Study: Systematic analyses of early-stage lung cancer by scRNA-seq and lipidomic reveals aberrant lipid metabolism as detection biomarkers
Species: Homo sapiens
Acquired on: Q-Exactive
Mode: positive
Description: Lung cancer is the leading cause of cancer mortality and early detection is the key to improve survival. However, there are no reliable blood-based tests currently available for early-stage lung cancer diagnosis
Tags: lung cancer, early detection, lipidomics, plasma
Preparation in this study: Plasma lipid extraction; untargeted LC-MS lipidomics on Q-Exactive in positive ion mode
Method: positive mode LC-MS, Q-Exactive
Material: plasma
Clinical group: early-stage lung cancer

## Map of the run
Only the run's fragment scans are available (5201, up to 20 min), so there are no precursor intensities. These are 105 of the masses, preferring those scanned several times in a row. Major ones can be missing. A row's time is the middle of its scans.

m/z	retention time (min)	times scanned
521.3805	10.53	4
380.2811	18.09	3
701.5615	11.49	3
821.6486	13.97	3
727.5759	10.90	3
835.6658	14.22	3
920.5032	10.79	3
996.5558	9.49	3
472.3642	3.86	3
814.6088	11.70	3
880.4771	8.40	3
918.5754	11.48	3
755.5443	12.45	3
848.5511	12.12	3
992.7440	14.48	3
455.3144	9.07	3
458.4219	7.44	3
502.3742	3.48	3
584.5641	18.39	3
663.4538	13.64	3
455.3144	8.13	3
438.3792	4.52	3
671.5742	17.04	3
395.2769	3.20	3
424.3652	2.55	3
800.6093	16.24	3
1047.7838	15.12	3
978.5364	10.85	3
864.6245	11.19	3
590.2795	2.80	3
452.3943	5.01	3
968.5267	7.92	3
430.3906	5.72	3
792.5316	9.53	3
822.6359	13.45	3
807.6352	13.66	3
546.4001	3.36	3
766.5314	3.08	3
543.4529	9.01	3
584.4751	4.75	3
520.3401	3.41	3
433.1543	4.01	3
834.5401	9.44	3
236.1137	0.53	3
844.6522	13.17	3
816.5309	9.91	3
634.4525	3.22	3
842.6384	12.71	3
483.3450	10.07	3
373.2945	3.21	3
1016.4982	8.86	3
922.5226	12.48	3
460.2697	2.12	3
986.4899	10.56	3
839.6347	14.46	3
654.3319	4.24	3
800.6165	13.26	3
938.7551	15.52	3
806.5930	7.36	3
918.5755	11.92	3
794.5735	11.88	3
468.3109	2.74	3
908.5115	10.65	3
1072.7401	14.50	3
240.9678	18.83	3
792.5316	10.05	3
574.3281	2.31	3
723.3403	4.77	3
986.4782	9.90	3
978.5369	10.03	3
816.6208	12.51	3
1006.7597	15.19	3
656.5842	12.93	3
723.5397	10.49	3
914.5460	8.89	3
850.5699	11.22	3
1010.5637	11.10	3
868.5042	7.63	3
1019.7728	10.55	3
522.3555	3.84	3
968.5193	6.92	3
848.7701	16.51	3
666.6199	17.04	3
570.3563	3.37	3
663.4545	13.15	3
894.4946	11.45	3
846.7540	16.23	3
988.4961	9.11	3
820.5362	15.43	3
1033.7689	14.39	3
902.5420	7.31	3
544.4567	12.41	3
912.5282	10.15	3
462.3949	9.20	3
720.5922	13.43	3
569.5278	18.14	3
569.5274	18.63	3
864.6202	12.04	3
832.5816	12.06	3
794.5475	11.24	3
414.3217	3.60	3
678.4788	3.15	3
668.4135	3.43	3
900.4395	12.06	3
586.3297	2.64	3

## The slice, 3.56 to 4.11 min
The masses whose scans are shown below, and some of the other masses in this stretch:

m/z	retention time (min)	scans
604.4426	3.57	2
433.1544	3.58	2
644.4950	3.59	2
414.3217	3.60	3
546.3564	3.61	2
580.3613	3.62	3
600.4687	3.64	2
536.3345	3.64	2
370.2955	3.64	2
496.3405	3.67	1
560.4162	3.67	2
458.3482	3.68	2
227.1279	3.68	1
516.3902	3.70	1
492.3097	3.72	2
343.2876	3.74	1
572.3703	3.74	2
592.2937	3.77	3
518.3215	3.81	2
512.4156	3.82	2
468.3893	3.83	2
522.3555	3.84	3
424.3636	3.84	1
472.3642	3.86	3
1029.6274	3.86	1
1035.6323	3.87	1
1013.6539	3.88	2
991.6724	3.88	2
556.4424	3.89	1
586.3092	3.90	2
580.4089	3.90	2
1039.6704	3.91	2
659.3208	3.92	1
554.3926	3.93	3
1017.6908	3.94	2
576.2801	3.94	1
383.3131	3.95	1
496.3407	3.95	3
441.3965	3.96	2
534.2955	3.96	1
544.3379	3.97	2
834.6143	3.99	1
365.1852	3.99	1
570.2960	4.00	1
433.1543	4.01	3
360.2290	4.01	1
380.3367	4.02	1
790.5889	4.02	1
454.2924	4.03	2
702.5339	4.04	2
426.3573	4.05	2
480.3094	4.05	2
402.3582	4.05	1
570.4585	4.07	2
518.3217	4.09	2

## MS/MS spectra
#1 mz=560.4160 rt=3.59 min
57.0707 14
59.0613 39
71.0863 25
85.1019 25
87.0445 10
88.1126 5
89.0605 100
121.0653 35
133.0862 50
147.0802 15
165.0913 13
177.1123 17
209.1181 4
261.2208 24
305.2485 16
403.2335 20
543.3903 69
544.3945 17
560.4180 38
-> C30H58NO8+; most likely C30H54O8 as [M+NH4]+. No structure assigned. (p = 0.99).
Assigned peaks: 560.4180 C30H58NO8+ (precursor); 543.3903 C30H55O8+ (loss of NH3); 403.2335 C20H35O8+; 305.2485 C20H33O2+; 261.2208 C18H29O+; 209.1181 C12H17O3+; 165.0913 C10H13O2+; 147.0802 C10H11O+; 121.0653 C8H9O+; 87.0445 C4H7O2+; 85.1019 C6H13+; 71.0863 C5H11+; 57.0707 C4H9+

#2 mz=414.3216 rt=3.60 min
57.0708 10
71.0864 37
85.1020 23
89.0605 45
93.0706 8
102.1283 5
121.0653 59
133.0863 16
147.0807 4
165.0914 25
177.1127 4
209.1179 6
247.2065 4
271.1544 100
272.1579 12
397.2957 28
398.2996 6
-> Ion formula C23H44NO5+; adduct and structure open. (p = 1.00).
Assigned peaks: 397.2957 C23H41O5+ (loss of NH3); 271.1544 C14H23O5+; 209.1179 C12H17O3+; 165.0914 C10H13O2+; 147.0807 C10H11O+; 121.0653 C8H9O+; 93.0706 C7H9+; 85.1020 C6H13+; 71.0864 C5H11+; 57.0708 C4H9+

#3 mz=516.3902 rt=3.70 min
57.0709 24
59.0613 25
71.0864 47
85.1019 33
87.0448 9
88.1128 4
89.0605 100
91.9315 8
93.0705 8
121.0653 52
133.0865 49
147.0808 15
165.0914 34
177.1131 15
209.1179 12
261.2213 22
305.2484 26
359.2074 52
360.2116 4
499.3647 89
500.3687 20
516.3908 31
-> C28H54NO7+; most likely C28H50O7 as [M+NH4]+. No structure assigned. (p = 0.97).
Assigned peaks: 516.3908 C28H54NO7+ (precursor); 499.3647 C28H51O7+ (loss of NH3); 359.2074 C18H31O7+; 261.2213 C18H29O+; 209.1179 C12H17O3+; 165.0914 C10H13O2+; 147.0808 C10H11O+; 121.0653 C8H9O+; 93.0705 C7H9+; 87.0448 C4H7O2+; 85.1019 C6H13+; 71.0864 C5H11+; 57.0709 C4H9+
Structure candidates for C28H50O7 [M+NH4]+, most likely first: CCCCCCCCCCc1ccc(OCCOCCOCCOCCOCCOCCO)cc1, p=0.20; something else, p=0.80

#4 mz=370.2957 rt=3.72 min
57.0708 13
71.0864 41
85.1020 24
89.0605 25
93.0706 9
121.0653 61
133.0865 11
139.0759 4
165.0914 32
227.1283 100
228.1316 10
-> C21H40NO4+; most likely C21H36O4 as [M+NH4]+. No structure assigned. (p = 0.97). Class: Phenol ethers.
Assigned peaks: 227.1283 C12H19O4+; 165.0914 C10H13O2+; 139.0759 C8H11O2+; 121.0653 C8H9O+; 93.0706 C7H9+; 85.1020 C6H13+; 71.0864 C5H11+; 57.0708 C4H9+
Structure candidates for C21H36O4 [M+NH4]+, most likely first: CCCCCCC(C)(C)c1ccc(OCCOCCOCCO)cc1, p=0.29; something else, p=0.71

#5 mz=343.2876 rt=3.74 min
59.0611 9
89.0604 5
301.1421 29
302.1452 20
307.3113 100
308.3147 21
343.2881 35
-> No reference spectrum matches. No formula scored well. Neutral losses: HCl to 307.3113. Low-mass fragments fit 89.0604 C4H9O2+, 59.0611 C2H7N2+.

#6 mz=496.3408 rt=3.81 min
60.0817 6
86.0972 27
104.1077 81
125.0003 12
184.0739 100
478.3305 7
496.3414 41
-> lysophosphatidylcholine; LPC 16:0; C24H50NO7P; [M+H]+. The spectrum gives chain length, not branching or attachment site.
Assigned peaks: 496.3414 C24H51NO7P+ (precursor); 478.3305 C24H49NO6P+ (loss of H2O); 184.0739 C5H15NO4P+; 125.0003 C2H6O4P+; 104.1077 C5H14NO+; 86.0972 C5H12N+; 60.0817 C3H10N+

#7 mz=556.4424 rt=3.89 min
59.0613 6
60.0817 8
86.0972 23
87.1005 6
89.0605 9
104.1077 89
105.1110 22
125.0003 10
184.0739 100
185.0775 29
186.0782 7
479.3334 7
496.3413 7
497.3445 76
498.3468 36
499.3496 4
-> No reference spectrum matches. No formula scored well. Low-mass fragments fit 104.1077 C5H14NO+, 89.0605 C4H9O2+, 86.0972 C5H12N+, 60.0817 C3H10N+, 59.0613 C2H7N2+. Possible markers: 104.1077 (choline).

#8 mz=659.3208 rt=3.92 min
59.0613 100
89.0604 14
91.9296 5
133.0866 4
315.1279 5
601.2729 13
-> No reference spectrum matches. No formula scored well. Low-mass fragments fit 89.0604 C4H9O2+, 59.0613 C2H7N2+.

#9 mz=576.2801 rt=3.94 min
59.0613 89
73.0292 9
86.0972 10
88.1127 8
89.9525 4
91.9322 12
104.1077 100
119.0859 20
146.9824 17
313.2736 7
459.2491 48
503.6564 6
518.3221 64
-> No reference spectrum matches. No formula scored well. Low-mass fragments fit 119.0859 C9H11+, 104.1077 C5H14NO+, 88.1127 C5H14N+, 86.0972 C5H12N+, 73.0292 C3H5O2+, 59.0613 C2H7N2+. Possible markers: 104.1077 (choline).

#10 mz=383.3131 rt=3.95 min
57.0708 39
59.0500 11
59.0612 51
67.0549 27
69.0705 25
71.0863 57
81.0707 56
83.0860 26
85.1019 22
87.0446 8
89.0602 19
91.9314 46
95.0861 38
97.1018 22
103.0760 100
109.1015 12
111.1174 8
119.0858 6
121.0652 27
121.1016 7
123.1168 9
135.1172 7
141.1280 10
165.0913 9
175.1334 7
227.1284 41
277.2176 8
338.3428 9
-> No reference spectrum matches. Ranked ion formulas (unconfirmed): C23H43O4+, score 0.35. Low-mass fragments fit 135.1172 C10H15+, 121.1016 C9H13+, 119.0858 C9H11+, 111.1174 C8H15+, 109.1015 C8H13+, 97.1018 C7H13+, 95.0861 C7H11+, 89.0602 C4H9O2+, 87.0446 C4H7O2+, 85.1019 C6H13+, 83.0860 C6H11+, 81.0707 C6H9+, 71.0863 C5H11+, 69.0705 C5H9+, 67.0549 C5H7+, 59.0612 C2H7N2+, 59.0500 C3H7O+, 57.0708 C4H9+. Possible markers: 89.0602 (polyethylene glycol unit).

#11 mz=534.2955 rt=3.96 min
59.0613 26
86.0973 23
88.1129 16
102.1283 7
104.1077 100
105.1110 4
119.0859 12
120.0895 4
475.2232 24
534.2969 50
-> Appears at about the same time as scan 6, and together they fit one molecule, C24H50NO7P, as [M+H]+ there and [M+K]+ here. Likely the lipid LPC 16:0 (C24H50NO7P, [M+K]+). (p = 0.83).
Assigned peaks: 534.2969 C24H50KNO7P+ (precursor); 475.2232 C21H41KO7P+ (loss of C3H9N); 119.0859 C9H11+; 104.1077 C5H14NO+; 102.1283 C6H16N+; 88.1129 C5H14N+; 86.0973 C5H12N+

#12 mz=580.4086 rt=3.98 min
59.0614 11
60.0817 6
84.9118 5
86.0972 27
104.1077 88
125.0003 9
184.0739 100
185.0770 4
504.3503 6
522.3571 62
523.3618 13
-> Ion formula probably C28H59N3O7P+. (p = 0.74). Class: Glycerophospholipids.
Assigned peaks: 522.3571 C26H53NO7P+ (loss of C2H6N2); 504.3503 C26H51NO6P+ (loss of C2H8N2O); 125.0003 C2H6O4P+; 104.1077 C5H14NO+; 86.0972 C5H12N+; 60.0817 C3H10N+; 59.0614 C2H7N2+

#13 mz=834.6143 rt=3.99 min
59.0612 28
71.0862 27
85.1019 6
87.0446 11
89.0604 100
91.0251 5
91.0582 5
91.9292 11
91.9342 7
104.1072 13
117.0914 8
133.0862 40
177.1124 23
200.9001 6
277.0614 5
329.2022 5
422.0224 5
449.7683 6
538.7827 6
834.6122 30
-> [M+NH4]+ of C41H84O15; a weak lead is CCCCCCCCCCCCCOCCOCCOCCOCCOCCOCCOCCOCCOCCOCCOCCOCCOCCOCCO or something close to it. (p = 0.52).
Assigned peaks: 834.6122 C41H88NO15+ (precursor); 177.1124 C8H17O4+; 133.0862 C6H13O3+; 117.0914 C6H13O2+; 89.0604 C4H9O2+; 87.0446 C4H7O2+; 85.1019 C6H13+; 71.0862 C5H11+
Structure candidates for C41H84O15 [M+NH4]+, most likely first: CCCCCCCCCCCCCOCCOCCOCCOCCOCCOCCOCCOCCOCCOCCOCCOCCOCCOCCO, p=0.41; CC(C)CCCCCCCCCCOCCOCCOCCOCCOCCOCCOCCOCCOCCOCCOCCOCCOCCOCCO, p=0.13; something else, p=0.46

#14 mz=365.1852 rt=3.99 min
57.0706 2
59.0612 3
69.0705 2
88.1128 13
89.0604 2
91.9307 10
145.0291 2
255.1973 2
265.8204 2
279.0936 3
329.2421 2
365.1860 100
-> Ion formula probably C22H25N2O3+. A better scan would help confirm this. (p = 0.79).
Assigned peaks: 365.1860 C22H25N2O3+ (precursor); 145.0291 C9H5O2+; 88.1128 C5H14N+; 69.0705 C5H9+; 59.0612 C2H7N2+; 57.0706 C4H9+

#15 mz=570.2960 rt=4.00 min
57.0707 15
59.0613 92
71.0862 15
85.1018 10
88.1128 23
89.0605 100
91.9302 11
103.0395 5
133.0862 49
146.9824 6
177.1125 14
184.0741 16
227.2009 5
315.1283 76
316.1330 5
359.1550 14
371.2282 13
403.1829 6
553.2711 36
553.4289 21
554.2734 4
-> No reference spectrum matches. Ranked ion formulas (unconfirmed): C26H44N5O7S+, score 0.08. Neutral losses: NH3 to 553.2711. Low-mass fragments fit 89.0605 C4H9O2+, 88.1128 C5H14N+, 85.1018 C6H13+, 71.0862 C5H11+, 59.0613 C2H7N2+, 57.0707 C4H9+. Possible markers: 89.0605 (polyethylene glycol unit).

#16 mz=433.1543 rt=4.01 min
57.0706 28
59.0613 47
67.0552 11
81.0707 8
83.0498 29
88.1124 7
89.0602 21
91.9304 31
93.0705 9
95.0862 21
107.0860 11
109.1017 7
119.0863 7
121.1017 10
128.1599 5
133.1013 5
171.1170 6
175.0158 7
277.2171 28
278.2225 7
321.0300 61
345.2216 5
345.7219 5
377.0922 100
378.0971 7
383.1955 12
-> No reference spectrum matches. No formula scored well. Neutral losses: C4H8 to 377.0922. Low-mass fragments fit 121.1017 C9H13+, 119.0863 C9H11+, 109.1017 C8H13+, 107.0860 C8H11+, 95.0862 C7H11+, 93.0705 C7H9+, 89.0602 C4H9O2+, 88.1124 C5H14N+, 81.0707 C6H9+, 67.0552 C5H7+, 59.0613 C2H7N2+, 57.0706 C4H9+. Possible markers: 89.0602 (polyethylene glycol unit).

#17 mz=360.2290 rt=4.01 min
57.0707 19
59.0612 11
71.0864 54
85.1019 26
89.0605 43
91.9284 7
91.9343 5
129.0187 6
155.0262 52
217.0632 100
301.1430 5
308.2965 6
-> C19H35ClNO3+; most likely C19H31ClO3 as [M+NH4]+. No structure assigned. (p = 0.76).
Assigned peaks: 217.0632 C10H14ClO3+; 155.0262 C8H8ClO+; 85.1019 C6H13+; 71.0864 C5H11+; 57.0707 C4H9+

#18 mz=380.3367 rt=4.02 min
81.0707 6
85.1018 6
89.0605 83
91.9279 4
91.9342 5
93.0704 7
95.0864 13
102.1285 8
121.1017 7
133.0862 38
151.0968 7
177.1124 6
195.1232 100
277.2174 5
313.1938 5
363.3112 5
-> [M+NH4]+ of C20H42O5; a weak lead is 3,6,9,12-Tetraoxatetracosan-1-ol, CCCCCCCCCCCCOCCOCCOCCOCCO or something close to it. (p = 0.67). Class: Organooxygen compounds.
Assigned peaks: 363.3112 C20H43O5+ (loss of NH3); 195.1232 C8H19O5+; 151.0968 C6H15O4+; 121.1017 C9H13+; 95.0864 C7H11+; 93.0704 C7H9+; 85.1018 C6H13+; 81.0707 C6H9+

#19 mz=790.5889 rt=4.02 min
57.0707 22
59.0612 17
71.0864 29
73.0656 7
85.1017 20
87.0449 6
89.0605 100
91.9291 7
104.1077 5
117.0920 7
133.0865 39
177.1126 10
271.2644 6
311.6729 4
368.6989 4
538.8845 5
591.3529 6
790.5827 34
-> C39H84NO14+; most likely C39H80O14 as [M+NH4]+. No structure assigned. (p = 0.86). Class: Organooxygen compounds.
Assigned peaks: 271.2644 C17H35O2+; 177.1126 C8H17O4+; 133.0865 C6H13O3+; 117.0920 C6H13O2+; 89.0605 C4H9O2+; 87.0449 C4H7O2+; 85.1017 C6H13+; 73.0656 C4H9O+; 71.0864 C5H11+; 57.0707 C4H9+
Structure candidates for C39H80O14 [M+NH4]+, most likely first: CCCCCCCCCCCCCOCCOCCOCCOCCOCCOCCOCCOCCOCCOCCOCCOCCOCCO, p=0.26; CC(C)CCCCCCCCCCOCCOCCOCCOCCOCCOCCOCCOCCOCCOCCOCCOCCOCCO, p=0.05; something else, p=0.69

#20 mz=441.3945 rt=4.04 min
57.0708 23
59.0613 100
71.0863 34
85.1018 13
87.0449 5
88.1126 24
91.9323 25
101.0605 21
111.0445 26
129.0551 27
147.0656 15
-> C27H53O4+; most likely C27H52O4 as [M+H]+. No structure assigned. (p = 0.90).
Assigned peaks: 147.0656 C6H11O4+; 129.0551 C6H9O3+; 111.0445 C6H7O2+; 101.0605 C5H9O2+; 87.0449 C4H7O2+; 85.1018 C6H13+; 71.0863 C5H11+; 57.0708 C4H9+
Structure candidates for C27H52O4 [M+H]+, most likely first: CCCCCCCCCCCCCOC(=O)CCCCC(=O)OCCCCCCCC (in silico), p=0.14; something else, p=0.86

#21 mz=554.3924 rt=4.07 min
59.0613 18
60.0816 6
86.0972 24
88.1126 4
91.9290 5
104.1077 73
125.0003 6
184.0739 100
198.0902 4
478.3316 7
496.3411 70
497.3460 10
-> C26H57N3O7P+; most likely C26H53N2O7P as [M+NH4]+. No structure assigned. (p = 0.72).
Assigned peaks: 496.3411 C24H51NO7P+ (loss of C2H6N2); 478.3316 C24H49NO6P+ (loss of C2H8N2O); 198.0902 C6H17NO4P+; 125.0003 C2H6O4P+; 104.1077 C5H14NO+; 88.1126 C5H14N+; 86.0972 C5H12N+; 60.0816 C3H10N+; 59.0613 C2H7N2+

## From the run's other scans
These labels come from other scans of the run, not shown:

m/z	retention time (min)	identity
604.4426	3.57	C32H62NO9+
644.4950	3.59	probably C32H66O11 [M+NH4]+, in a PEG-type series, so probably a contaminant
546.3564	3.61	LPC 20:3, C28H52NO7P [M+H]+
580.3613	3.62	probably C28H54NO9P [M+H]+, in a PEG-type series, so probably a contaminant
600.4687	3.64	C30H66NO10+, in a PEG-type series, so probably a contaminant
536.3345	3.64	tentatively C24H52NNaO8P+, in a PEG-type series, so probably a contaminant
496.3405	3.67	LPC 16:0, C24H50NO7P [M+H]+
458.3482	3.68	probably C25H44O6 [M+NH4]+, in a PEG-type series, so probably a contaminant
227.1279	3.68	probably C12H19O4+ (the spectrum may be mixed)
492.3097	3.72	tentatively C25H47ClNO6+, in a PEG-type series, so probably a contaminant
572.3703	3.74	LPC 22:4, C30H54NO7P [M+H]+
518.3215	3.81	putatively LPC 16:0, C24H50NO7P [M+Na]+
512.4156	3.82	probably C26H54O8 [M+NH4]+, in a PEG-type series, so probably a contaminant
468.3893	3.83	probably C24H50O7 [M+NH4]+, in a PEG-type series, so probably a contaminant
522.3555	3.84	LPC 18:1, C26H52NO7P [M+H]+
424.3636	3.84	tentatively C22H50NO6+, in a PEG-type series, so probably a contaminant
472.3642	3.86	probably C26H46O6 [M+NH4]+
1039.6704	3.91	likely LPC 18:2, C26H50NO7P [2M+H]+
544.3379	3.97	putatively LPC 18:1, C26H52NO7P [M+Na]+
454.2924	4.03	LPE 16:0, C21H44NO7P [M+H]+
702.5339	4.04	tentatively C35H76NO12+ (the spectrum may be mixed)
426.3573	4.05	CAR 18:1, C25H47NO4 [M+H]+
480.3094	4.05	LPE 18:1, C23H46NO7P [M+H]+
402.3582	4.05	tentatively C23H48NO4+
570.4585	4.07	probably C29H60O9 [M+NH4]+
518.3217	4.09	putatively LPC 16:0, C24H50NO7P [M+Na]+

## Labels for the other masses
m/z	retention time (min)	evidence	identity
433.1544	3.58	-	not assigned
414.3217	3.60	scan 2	C23H44NO5+, in a PEG-type series, so probably a contaminant
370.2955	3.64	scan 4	probably C21H36O4 [M+NH4]+, in a PEG-type series, so probably a contaminant
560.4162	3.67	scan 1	probably C30H54O8 [M+NH4]+
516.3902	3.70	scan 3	probably C28H50O7 [M+NH4]+
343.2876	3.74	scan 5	not assigned
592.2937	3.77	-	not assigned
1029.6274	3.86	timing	probably [2M+K]+ of the molecule that gives 518.3215 (putatively LPC 16:0)
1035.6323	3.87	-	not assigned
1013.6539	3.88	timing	probably [2M+Na]+ of the molecule that gives 496.3407 (LPC 16:0)
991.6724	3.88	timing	probably [2M+H]+ of the molecule that gives 496.3407 (LPC 16:0)
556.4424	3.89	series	probably a PEG-type polymer or detergent, one of a series 44.026 Da apart in neutral mass
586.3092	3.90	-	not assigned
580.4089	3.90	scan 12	tentatively C28H59N3O7P+
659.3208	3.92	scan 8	not assigned
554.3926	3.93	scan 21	probably C26H53N2O7P [M+NH4]+
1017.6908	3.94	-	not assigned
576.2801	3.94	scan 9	not assigned
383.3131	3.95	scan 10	not assigned
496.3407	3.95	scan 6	LPC 16:0, C24H50NO7P [M+H]+
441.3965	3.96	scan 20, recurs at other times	probably C27H52O4 [M+H]+ (perhaps background, or a peak's tail)
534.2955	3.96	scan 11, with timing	probably [M+K]+ of the molecule that gives 496.3407 (LPC 16:0)
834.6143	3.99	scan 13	tentatively CCCCCCCCCCCCCOCCOCCOCCOCCOCCOCCOCCOCCOCCOCCOCCOCCOCCOCCO or an isomer, C41H84O15 [M+NH4]+, usually a lab contaminant
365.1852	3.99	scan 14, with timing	tentatively C22H25N2O3+, though it may just be [M+Na]+ of the molecule that gives 360.2290 (C19H31ClO3)
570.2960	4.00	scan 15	not assigned
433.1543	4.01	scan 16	not assigned
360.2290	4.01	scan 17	probably C19H31ClO3 [M+NH4]+
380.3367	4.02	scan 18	tentatively 3,6,9,12-Tetraoxatetracosan-1-ol or an isomer, C20H42O5 [M+NH4]+, usually a lab contaminant
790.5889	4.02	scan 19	probably C39H80O14 [M+NH4]+

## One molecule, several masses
- At 3.81 min, 2 masses probably come from one molecule, putatively LPC 16:0 (C24H50NO7P): 518.3215 [M+Na]+ and 1029.6274 [2M+K]+.
- At 3.95 min, 4 masses probably come from one molecule, LPC 16:0 (C24H50NO7P): 496.3407 [M+H]+, 534.2955 [M+K]+, 991.6724 [2M+H]+ and 1013.6539 [2M+Na]+.